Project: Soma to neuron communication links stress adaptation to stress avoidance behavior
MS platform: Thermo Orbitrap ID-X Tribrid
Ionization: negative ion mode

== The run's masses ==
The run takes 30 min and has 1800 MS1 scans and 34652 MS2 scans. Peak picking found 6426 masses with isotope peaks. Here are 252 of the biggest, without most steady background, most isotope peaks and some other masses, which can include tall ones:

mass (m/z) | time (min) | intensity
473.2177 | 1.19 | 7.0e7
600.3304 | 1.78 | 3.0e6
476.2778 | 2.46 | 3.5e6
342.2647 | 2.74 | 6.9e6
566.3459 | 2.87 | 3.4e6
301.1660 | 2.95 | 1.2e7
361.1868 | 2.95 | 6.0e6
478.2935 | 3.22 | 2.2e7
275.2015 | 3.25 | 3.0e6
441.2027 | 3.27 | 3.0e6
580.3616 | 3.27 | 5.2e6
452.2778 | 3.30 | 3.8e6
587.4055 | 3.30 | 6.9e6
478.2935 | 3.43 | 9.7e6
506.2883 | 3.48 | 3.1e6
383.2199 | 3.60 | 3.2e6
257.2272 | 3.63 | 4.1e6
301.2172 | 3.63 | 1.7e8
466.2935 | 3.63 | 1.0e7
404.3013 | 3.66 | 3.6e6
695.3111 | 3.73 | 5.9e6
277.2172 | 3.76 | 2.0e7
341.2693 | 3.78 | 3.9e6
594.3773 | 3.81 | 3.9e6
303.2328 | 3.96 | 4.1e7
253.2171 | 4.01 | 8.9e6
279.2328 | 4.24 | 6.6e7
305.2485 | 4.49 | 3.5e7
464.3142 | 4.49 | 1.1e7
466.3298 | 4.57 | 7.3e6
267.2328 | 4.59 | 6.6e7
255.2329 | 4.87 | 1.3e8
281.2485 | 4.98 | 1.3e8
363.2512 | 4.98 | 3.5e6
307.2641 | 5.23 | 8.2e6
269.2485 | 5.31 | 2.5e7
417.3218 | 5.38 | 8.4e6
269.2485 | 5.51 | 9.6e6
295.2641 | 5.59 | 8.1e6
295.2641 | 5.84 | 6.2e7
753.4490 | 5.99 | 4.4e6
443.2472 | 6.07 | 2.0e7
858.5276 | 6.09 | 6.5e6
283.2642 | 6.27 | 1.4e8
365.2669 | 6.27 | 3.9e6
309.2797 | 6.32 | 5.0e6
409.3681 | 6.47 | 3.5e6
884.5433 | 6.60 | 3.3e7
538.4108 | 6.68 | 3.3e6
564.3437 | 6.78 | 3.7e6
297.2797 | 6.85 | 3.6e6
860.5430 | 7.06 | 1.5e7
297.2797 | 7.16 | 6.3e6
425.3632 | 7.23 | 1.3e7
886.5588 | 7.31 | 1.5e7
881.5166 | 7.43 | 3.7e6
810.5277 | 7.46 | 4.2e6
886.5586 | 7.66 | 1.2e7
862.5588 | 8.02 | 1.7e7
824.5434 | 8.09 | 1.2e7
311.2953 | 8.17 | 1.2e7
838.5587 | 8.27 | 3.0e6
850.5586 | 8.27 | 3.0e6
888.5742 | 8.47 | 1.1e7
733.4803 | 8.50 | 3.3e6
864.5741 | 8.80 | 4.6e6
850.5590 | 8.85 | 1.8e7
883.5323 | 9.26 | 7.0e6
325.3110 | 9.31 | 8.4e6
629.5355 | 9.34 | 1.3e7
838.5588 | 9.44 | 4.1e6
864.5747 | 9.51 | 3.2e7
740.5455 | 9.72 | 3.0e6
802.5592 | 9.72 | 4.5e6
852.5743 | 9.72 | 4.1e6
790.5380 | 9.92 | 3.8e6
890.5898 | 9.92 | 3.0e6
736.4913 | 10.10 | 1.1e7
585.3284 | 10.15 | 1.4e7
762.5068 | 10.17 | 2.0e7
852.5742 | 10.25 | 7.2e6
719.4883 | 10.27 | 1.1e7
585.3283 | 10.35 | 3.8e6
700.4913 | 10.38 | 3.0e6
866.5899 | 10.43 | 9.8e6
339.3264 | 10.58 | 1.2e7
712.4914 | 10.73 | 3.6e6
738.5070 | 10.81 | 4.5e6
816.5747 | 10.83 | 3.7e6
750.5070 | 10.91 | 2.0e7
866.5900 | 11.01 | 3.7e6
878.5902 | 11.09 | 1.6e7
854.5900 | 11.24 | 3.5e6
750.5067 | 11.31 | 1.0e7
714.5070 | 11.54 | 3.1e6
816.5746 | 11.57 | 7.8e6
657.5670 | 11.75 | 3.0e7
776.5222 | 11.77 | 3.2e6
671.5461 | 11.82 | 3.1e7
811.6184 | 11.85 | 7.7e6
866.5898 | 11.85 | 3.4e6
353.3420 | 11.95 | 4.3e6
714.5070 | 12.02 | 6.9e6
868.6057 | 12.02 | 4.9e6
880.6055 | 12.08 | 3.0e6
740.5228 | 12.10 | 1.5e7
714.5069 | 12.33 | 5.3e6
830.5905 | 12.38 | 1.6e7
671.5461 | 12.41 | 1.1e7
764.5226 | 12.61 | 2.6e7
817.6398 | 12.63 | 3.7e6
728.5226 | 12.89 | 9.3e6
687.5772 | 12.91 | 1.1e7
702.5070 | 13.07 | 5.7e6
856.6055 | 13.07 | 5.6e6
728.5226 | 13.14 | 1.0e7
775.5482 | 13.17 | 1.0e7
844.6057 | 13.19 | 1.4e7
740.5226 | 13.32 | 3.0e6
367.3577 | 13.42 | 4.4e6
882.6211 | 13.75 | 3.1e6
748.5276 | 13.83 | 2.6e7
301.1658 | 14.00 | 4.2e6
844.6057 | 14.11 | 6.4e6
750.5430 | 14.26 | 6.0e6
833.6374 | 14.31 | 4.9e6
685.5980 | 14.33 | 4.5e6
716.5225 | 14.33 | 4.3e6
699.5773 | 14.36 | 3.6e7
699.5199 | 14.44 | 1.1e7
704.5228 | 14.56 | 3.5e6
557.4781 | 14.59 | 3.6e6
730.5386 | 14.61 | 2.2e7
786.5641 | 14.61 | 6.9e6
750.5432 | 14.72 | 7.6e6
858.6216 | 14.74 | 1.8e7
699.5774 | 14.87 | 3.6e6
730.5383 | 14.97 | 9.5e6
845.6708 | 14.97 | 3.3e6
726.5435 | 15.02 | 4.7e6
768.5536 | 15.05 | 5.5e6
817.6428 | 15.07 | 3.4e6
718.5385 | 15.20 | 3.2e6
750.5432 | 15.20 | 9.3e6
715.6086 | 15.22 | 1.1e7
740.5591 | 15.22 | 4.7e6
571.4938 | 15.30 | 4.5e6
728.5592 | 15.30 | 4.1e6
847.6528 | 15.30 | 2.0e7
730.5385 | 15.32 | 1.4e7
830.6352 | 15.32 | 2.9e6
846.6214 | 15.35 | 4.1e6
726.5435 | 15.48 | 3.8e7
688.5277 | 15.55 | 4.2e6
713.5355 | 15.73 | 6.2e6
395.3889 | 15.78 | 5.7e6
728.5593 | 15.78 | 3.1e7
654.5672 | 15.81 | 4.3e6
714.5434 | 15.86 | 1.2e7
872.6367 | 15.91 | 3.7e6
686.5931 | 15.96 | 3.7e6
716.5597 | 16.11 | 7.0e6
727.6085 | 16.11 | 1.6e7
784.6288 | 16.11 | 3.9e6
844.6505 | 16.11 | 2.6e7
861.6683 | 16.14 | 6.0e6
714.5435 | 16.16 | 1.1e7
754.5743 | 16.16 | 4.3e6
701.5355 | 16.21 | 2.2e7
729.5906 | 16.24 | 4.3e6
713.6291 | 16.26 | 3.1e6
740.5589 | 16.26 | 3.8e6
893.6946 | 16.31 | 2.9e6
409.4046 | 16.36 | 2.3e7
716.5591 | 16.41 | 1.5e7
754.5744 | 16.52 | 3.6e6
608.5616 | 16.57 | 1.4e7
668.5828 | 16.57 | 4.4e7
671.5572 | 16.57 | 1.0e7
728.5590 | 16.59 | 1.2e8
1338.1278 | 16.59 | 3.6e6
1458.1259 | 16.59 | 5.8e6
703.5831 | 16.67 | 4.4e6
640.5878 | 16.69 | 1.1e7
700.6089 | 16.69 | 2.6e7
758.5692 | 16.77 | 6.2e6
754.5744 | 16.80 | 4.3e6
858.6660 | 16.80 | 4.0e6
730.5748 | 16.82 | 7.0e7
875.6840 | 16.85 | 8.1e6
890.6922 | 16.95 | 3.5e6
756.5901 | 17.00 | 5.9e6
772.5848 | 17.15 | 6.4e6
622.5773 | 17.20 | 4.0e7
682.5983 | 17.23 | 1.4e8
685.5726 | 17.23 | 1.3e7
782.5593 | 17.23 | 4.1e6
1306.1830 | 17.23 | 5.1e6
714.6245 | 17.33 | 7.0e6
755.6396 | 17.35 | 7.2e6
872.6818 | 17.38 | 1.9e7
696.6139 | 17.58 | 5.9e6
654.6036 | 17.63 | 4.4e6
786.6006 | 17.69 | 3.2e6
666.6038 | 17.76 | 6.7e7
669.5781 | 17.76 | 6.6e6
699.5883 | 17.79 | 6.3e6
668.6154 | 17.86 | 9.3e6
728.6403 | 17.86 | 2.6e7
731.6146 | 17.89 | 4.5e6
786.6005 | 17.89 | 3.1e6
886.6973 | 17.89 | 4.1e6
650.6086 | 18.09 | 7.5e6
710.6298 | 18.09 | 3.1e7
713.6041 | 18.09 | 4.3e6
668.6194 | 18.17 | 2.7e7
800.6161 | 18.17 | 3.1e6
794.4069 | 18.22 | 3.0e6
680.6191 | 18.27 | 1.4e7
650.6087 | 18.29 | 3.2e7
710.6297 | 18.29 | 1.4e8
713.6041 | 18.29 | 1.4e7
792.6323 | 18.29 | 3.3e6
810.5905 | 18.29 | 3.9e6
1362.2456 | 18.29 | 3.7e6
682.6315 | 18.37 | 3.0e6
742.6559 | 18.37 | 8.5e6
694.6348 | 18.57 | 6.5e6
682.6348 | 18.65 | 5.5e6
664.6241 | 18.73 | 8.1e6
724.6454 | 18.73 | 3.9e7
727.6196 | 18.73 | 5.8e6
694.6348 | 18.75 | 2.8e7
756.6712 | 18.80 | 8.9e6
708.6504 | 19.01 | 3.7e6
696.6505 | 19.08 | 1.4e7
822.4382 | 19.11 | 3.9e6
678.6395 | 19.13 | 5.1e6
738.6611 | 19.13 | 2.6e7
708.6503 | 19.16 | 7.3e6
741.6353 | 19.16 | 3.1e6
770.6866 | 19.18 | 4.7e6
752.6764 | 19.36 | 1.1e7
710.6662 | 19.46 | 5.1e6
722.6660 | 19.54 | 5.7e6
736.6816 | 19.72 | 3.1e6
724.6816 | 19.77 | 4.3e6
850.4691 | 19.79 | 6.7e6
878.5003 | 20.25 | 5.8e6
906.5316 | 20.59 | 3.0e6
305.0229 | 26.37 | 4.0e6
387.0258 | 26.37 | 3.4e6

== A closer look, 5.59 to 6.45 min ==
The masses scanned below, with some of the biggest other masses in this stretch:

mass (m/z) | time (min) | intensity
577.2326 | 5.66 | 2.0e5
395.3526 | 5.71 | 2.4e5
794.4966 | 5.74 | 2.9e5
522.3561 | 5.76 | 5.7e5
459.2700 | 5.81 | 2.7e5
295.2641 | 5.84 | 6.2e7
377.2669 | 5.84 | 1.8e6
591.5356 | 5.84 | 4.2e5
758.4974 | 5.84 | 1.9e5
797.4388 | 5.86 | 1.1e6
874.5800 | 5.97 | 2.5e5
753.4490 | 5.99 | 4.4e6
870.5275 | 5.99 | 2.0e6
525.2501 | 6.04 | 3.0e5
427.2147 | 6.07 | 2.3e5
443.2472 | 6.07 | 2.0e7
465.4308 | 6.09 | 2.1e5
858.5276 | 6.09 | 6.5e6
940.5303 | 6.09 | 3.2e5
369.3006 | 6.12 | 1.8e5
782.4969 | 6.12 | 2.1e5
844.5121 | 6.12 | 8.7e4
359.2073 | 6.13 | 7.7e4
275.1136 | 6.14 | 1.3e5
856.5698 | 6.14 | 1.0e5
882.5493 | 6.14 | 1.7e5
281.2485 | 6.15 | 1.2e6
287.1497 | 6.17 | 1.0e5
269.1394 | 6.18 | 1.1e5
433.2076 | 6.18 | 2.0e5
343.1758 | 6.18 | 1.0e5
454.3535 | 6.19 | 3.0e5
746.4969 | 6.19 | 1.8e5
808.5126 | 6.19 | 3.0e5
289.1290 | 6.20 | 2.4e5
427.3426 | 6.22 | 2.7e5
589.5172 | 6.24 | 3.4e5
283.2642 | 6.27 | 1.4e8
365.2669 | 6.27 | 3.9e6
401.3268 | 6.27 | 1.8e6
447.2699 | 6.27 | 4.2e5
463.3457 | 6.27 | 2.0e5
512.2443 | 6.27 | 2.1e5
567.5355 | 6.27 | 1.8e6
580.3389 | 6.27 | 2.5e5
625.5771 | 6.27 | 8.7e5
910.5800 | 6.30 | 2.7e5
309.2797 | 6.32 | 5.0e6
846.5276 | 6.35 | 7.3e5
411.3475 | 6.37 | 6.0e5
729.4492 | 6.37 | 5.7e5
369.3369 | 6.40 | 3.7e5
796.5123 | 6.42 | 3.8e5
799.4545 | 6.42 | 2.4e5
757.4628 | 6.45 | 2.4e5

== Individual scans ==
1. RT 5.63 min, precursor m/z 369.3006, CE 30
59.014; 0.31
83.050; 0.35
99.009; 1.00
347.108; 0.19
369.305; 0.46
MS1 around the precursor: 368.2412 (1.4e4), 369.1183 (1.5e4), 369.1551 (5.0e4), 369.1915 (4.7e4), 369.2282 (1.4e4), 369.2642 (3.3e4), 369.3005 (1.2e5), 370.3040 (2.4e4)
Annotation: Likely formula C22H42O4 ([M-H]-, ion C22H41O4-). Estimated probability 0.97.
Assigned peaks: 369.305 = C22H41O4- precursor | 99.009 = C4H3O3- | 83.050 = C5H7O- | 59.014 = C2H3O2-
Possible structures for C22H42O4 [M-H]- (probability): 4-octadecoxy-4-oxobutanoic acid, CCCCCCCCCCCCCCCCCCOC(=O)CCC(=O)O 0.12 | 4-(16-methylheptadecoxy)-4-oxobutanoic acid, CC(C)CCCCCCCCCCCCCCCOC(=O)CCC(=O)O 0.04 | Di(2-ethylhexyl) adipate, CCCCC(CC)COC(=O)CCCCC(=O)OCC(CC)CCCC 0.03 | none of these 0.81

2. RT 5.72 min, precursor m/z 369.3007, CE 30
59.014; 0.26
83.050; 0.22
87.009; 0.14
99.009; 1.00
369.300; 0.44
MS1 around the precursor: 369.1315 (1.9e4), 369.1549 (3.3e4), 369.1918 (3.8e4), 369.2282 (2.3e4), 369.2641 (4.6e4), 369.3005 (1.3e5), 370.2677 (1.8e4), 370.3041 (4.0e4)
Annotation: Likely formula C22H42O4 ([M-H]-, ion C22H41O4-). Estimated probability 0.97.
Assigned peaks: 369.300 = C22H41O4- precursor | 99.009 = C4H3O3- | 87.009 = C3H3O3- | 83.050 = C5H7O- | 59.014 = C2H3O2-
Possible structures for C22H42O4 [M-H]- (probability): 4-octadecoxy-4-oxobutanoic acid, CCCCCCCCCCCCCCCCCCOC(=O)CCC(=O)O 0.12 | 4-(16-methylheptadecoxy)-4-oxobutanoic acid, CC(C)CCCCCCCCCCCCCCCOC(=O)CCC(=O)O 0.04 | Di(2-ethylhexyl) adipate, CCCCC(CC)COC(=O)CCCCC(=O)OCC(CC)CCCC 0.03 | none of these 0.81

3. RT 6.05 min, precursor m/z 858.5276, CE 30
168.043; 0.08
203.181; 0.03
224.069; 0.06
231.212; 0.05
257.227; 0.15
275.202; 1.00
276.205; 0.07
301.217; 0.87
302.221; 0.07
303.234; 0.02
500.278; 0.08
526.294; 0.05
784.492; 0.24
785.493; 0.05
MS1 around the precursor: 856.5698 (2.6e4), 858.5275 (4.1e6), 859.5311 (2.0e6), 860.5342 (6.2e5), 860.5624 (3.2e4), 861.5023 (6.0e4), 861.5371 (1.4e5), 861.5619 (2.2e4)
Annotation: Fragments are those of a phosphatidylcholine. Mass fits PC 18:4_20:5, C46H74NO8P, as [M+CH3COO]-. Double-bond positions are not determined.
Assigned peaks: 784.492 = C45H71NO8P- loss of C3H6O2 | 526.294 = C27H45NO7P- | 500.278 = C25H43NO7P- | 301.217 = C20H29O2- | 275.202 = C18H27O2- | 257.227 = C19H29- | 231.212 = C17H27- | 224.069 = C7H15NO5P- | 168.043 = C4H11NO4P-

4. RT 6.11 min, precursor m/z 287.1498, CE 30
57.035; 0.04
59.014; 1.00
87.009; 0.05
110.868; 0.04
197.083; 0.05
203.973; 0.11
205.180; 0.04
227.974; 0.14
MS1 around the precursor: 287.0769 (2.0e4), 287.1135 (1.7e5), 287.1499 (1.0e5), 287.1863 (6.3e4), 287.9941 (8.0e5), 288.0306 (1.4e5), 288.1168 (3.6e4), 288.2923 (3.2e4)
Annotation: Best ion formula, uncertain: C14H23O6-. Estimated probability 0.57. The spectrum may be mixed.
Assigned peaks: 197.083 = C10H13O4- loss of C4H10O2 | 87.009 = C3H3O3- | 59.014 = C2H3O2- | 57.035 = C3H5O-

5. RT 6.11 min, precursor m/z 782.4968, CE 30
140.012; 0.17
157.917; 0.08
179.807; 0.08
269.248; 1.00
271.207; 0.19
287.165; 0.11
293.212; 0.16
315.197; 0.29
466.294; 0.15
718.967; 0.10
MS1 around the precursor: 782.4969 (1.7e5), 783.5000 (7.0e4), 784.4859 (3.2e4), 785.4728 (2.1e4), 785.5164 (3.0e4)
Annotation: Likely formula C42H74NO10P ([M-H]-, ion C42H73NO10P-). Estimated probability 0.72. Class: Glycerophospholipids.
Assigned peaks: 466.294 = C22H45NO7P- | 315.197 = C20H27O3- | 293.212 = C18H29O3- | 287.165 = C18H23O3- | 271.207 = C19H27O- | 269.248 = C17H33O2- | 140.012 = C2H7NO4P-
Possible structures for C42H74NO10P [M-H]- (probability): CCCCCCCCCCCCCCCCC(=O)OCC(COP(=O)(O)OCCN)OC(=O)CCCC=CCC1C=CC(=O)C1C=CC(O)CCCCC (in silico) 0.10 | CCCCCCCCCCCCCCCCC(=O)OC(COC(=O)CCCC=CCC1C=CC(=O)C1C=CC(O)CCCCC)COP(=O)(O)OCCN (in silico) 0.09 | none of these 0.81

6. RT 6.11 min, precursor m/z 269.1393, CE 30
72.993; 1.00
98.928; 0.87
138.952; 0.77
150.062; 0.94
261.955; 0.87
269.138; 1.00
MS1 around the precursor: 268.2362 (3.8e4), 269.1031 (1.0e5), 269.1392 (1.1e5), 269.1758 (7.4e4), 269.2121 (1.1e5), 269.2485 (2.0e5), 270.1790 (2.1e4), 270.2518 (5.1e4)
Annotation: The ion is C14H21O5-. This scan alone may not settle the call. The spectrum may be mixed.

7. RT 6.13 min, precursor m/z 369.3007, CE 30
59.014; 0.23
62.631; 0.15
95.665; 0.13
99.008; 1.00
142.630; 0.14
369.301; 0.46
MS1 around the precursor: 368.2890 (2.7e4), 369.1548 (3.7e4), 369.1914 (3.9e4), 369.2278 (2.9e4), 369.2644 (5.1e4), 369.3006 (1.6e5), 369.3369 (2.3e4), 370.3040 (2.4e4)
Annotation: Likely formula C22H42O4 ([M-H]-, ion C22H41O4-). Estimated probability 0.92. The spectrum may be mixed.
Assigned peaks: 369.301 = C22H41O4- precursor | 99.008 = C4H3O3- | 59.014 = C2H3O2-
Possible structures for C22H42O4 [M-H]- (probability): 4-octadecoxy-4-oxobutanoic acid, CCCCCCCCCCCCCCCCCCOC(=O)CCC(=O)O 0.30 | 4-(16-methylheptadecoxy)-4-oxobutanoic acid, CC(C)CCCCCCCCCCCCCCCOC(=O)CCC(=O)O 0.09 | none of these 0.61

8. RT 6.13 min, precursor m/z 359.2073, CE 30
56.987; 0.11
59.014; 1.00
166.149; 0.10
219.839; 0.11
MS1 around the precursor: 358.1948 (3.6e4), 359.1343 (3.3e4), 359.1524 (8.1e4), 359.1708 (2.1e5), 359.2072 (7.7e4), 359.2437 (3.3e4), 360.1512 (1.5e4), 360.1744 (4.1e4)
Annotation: Best ion formula, uncertain: C18H31O7-. Estimated probability 0.64. The spectrum may be mixed.
Assigned peaks: 59.014 = C2H3O2-

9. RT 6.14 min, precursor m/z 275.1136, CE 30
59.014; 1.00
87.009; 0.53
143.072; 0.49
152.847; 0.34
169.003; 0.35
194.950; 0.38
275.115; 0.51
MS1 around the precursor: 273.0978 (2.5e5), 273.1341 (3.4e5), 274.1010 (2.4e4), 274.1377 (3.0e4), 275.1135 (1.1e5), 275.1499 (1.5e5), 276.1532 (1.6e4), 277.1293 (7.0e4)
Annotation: Best ion formula, uncertain: C12H19O7-. Estimated probability 0.57. The spectrum may be mixed.
Assigned peaks: 275.115 = C12H19O7- precursor | 143.072 = C7H11O3- | 87.009 = C3H3O3- | 59.014 = C2H3O2-

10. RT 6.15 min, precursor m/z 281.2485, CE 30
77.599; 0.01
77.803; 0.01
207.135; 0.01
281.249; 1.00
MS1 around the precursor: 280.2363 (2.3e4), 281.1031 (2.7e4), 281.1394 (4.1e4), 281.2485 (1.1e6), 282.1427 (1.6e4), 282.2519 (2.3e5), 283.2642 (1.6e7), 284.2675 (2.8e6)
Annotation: The ion is C18H33O2-. Possibly formed in the source.

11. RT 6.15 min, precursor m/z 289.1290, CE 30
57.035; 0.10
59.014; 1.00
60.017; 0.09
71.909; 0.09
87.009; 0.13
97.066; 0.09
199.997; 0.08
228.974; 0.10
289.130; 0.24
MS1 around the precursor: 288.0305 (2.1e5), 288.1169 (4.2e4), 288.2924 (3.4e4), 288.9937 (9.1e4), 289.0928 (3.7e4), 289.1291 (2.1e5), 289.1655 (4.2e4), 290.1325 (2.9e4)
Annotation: Best ion formula, uncertain: C13H21O7-. Estimated probability 0.77.
Assigned peaks: 289.130 = C13H21O7- precursor | 97.066 = C6H9O- | 87.009 = C3H3O3- | 59.014 = C2H3O2- | 57.035 = C3H5O-

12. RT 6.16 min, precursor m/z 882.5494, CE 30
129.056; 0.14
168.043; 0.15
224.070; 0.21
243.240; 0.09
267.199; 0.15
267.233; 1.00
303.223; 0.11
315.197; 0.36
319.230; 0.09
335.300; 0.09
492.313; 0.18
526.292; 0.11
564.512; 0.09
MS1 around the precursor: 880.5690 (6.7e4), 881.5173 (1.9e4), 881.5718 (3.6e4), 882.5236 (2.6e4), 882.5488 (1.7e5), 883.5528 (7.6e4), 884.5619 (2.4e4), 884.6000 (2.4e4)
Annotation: Likely formula C46H80NO10P ([M+HCOO]-, ion C47H81NO12P-). This scan alone may not settle the call. Estimated probability 0.75.
Assigned peaks: 564.512 = C32H71NO4P- | 315.197 = C20H27O3- | 267.233 = C17H31O2- | 267.199 = C19H25N-• | 224.070 = C7H15NO5P- | 168.043 = C4H11NO4P- | 129.056 = C6H9O3-

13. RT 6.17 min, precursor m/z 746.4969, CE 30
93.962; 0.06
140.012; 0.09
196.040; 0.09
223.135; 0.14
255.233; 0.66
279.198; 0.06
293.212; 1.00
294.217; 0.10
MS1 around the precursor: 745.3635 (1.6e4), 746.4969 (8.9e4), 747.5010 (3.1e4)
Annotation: Lipid PE 34:2;O2 (C39H74NO10P, [M-H]-); chains and positions are not fixed. Estimated probability 0.99.
Assigned peaks: 293.212 = C18H29O3- | 255.233 = C16H31O2- | 140.012 = C2H7NO4P-

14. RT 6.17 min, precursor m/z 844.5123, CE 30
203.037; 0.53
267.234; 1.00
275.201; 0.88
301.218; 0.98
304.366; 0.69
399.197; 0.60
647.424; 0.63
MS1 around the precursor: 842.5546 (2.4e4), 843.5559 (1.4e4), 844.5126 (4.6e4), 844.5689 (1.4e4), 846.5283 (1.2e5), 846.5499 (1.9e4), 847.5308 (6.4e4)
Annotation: Comes out with scan 3, and together they fit one molecule, C46H74NO8P, as [M+CH3COO]- there and [M+HCOO]- here. So this ion is probably C47H75NO10P-.
Assigned peaks: 647.424 = C41H60O4P- | 399.197 = C27H27O3- | 301.218 = C20H29O2- | 275.201 = C18H27O2-

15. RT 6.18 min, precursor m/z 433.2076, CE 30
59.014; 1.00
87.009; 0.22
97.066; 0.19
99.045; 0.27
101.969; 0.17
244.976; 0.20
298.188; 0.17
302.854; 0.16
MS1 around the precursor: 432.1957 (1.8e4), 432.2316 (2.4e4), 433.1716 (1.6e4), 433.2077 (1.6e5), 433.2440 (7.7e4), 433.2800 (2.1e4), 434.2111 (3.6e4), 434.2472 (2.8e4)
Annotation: The ion is C20H33O10-. This scan alone may not settle the call. Estimated probability 0.95.
Assigned peaks: 99.045 = C5H7O2- | 97.066 = C6H9O- | 87.009 = C3H3O3- | 59.014 = C2H3O2-

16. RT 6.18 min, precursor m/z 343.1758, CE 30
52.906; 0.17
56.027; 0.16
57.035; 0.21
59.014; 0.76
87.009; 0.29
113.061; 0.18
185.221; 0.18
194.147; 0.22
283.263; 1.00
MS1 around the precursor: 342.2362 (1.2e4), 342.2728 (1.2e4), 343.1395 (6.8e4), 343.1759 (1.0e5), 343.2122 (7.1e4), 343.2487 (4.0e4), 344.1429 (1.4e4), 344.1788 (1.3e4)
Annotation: The ion is C17H27O7-. This scan alone may not settle the call. Estimated probability 0.91. The spectrum may be mixed.
Assigned peaks: 113.061 = C6H9O2- | 87.009 = C3H3O3- | 59.014 = C2H3O2- | 57.035 = C3H5O-

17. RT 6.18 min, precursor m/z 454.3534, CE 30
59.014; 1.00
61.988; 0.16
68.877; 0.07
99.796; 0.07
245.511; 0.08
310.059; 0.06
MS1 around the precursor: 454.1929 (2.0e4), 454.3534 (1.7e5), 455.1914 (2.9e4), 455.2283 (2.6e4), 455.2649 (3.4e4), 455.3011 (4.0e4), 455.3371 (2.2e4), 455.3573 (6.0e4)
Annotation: Best ion formula, uncertain: C26H48NO5-. This scan alone may not settle the call. Estimated probability 0.83.
Assigned peaks: 59.014 = C2H3O2-

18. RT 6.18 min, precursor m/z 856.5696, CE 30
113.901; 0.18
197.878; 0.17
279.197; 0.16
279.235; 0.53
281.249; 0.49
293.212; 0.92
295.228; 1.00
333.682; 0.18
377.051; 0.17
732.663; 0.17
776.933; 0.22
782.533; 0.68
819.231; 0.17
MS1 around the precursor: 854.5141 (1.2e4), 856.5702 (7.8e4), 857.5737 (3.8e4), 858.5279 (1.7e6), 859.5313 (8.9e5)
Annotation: Lipid PC 36:4;O (C44H80NO9P, [M+CH3COO]-); chains and positions are not fixed. Estimated probability 0.92.
Assigned peaks: 782.533 = C43H77NO9P- loss of C3H6O2 | 295.228 = C18H31O3- | 293.212 = C18H29O3- | 281.249 = C18H33O2-

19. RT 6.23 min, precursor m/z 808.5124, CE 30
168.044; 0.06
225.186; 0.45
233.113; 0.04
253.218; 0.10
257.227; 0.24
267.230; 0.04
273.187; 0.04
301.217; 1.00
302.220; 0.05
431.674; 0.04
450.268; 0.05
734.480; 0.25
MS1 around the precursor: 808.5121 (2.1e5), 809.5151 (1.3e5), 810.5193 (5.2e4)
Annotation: PC 14:1_20:5, C42H72NO8P, [M+CH3COO]-; phosphatidylcholine by its class-specific fragments.
Assigned peaks: 301.217 = C20H29O2- | 257.227 = C19H29- | 253.218 = C16H29O2- | 225.186 = C14H25O2- | 168.044 = C4H11NO4P-

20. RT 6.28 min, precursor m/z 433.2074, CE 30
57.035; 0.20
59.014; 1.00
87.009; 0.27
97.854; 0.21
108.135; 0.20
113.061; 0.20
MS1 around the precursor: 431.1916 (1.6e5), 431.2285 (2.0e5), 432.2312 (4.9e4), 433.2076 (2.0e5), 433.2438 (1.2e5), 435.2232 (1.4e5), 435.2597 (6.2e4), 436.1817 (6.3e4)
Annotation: Best ion formula, uncertain: C20H33O10-. Estimated probability 0.68.
Assigned peaks: 113.061 = C6H9O2- | 87.009 = C3H3O3- | 59.014 = C2H3O2- | 57.035 = C3H5O-

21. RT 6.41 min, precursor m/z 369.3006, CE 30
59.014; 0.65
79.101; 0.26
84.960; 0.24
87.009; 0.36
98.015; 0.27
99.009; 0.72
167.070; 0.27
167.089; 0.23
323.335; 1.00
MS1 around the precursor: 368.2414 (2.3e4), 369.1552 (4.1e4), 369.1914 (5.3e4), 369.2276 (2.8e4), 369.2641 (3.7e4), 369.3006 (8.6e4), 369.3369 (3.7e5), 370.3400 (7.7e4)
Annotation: Best ion formula, uncertain: C22H41O4-. This scan alone may not settle the call. The spectrum may be mixed.

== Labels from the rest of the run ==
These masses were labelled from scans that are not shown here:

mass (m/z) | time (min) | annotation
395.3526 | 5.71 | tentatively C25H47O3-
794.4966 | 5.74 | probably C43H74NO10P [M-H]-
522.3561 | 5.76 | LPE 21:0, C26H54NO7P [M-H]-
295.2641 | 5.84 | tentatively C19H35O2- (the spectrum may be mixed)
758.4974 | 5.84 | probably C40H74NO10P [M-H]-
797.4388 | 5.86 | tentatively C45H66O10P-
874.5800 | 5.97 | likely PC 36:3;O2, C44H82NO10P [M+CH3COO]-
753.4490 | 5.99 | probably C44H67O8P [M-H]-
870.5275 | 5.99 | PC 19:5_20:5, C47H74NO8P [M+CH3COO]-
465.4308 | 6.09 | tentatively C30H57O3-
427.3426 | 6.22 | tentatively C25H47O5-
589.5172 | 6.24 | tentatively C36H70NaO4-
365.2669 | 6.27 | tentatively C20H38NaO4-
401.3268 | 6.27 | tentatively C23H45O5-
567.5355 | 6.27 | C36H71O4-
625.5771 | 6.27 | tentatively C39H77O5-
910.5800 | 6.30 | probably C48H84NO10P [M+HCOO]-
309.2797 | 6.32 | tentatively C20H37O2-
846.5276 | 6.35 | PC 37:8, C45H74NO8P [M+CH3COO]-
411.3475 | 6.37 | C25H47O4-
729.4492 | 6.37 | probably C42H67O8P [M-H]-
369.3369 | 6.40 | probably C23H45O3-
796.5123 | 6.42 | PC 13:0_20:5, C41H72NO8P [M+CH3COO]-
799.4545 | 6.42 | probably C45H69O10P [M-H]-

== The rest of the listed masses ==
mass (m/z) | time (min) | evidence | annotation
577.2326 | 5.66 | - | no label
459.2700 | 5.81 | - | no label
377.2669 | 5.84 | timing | probably [M-H+CH3COONa]- of the molecule that gives 295.2641 (tentatively C19H36O2)
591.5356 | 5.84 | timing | probably [2M-H]- of the molecule that gives 295.2641 (tentatively C19H36O2)
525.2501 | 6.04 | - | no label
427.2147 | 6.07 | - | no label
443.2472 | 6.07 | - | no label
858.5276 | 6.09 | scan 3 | PC 18:4_20:5, C46H74NO8P [M+CH3COO]-
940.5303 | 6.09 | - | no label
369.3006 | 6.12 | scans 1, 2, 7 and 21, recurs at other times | probably C22H42O4 [M-H]- (perhaps background, or a peak's tail)
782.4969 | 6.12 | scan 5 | probably C42H74NO10P [M-H]-
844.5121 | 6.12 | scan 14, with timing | probably [M+HCOO]- of the molecule that gives 858.5276 (PC 18:4_20:5)
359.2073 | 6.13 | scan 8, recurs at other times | tentatively C18H31O7- (the spectrum may be mixed) (perhaps background, or a peak's tail)
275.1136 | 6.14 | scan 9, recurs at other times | tentatively C12H19O7- (the spectrum may be mixed) (perhaps background, or a peak's tail)
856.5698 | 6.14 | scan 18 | PC 36:4;O, C44H80NO9P [M+CH3COO]-
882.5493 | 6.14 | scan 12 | probably C46H80NO10P [M+HCOO]-
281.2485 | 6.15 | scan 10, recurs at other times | probably C18H33O2- (perhaps background, or a peak's tail)
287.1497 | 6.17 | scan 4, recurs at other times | tentatively C14H23O6- (the spectrum may be mixed) (perhaps background, or a peak's tail)
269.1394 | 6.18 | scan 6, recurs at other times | probably C14H21O5- (the spectrum may be mixed) (perhaps background, or a peak's tail)
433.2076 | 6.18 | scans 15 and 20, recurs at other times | probably C20H33O10- (perhaps background, or a peak's tail)
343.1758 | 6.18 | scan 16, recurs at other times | probably C17H27O7- (the spectrum may be mixed) (perhaps background, or a peak's tail)
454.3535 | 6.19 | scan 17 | tentatively C26H48NO5-
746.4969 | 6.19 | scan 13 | PE 34:2;O2, C39H74NO10P [M-H]-
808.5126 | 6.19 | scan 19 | PC 14:1_20:5, C42H72NO8P [M+CH3COO]-
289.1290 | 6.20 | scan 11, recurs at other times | tentatively C13H21O7- (perhaps background, or a peak's tail)
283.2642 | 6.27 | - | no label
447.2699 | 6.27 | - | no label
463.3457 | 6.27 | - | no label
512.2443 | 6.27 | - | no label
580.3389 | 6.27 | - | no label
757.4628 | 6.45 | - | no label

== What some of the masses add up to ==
- At 5.84 min, 3 masses probably come from one molecule, C19H36O2: 295.2641 [M-H]-, 377.2669 [M-H+CH3COONa]- and 591.5356 [2M-H]-.
- At 6.09 min, 2 masses probably come from one molecule, PC 18:4_20:5 (C46H74NO8P): 858.5276 [M+CH3COO]- and 844.5121 [M+HCOO]-.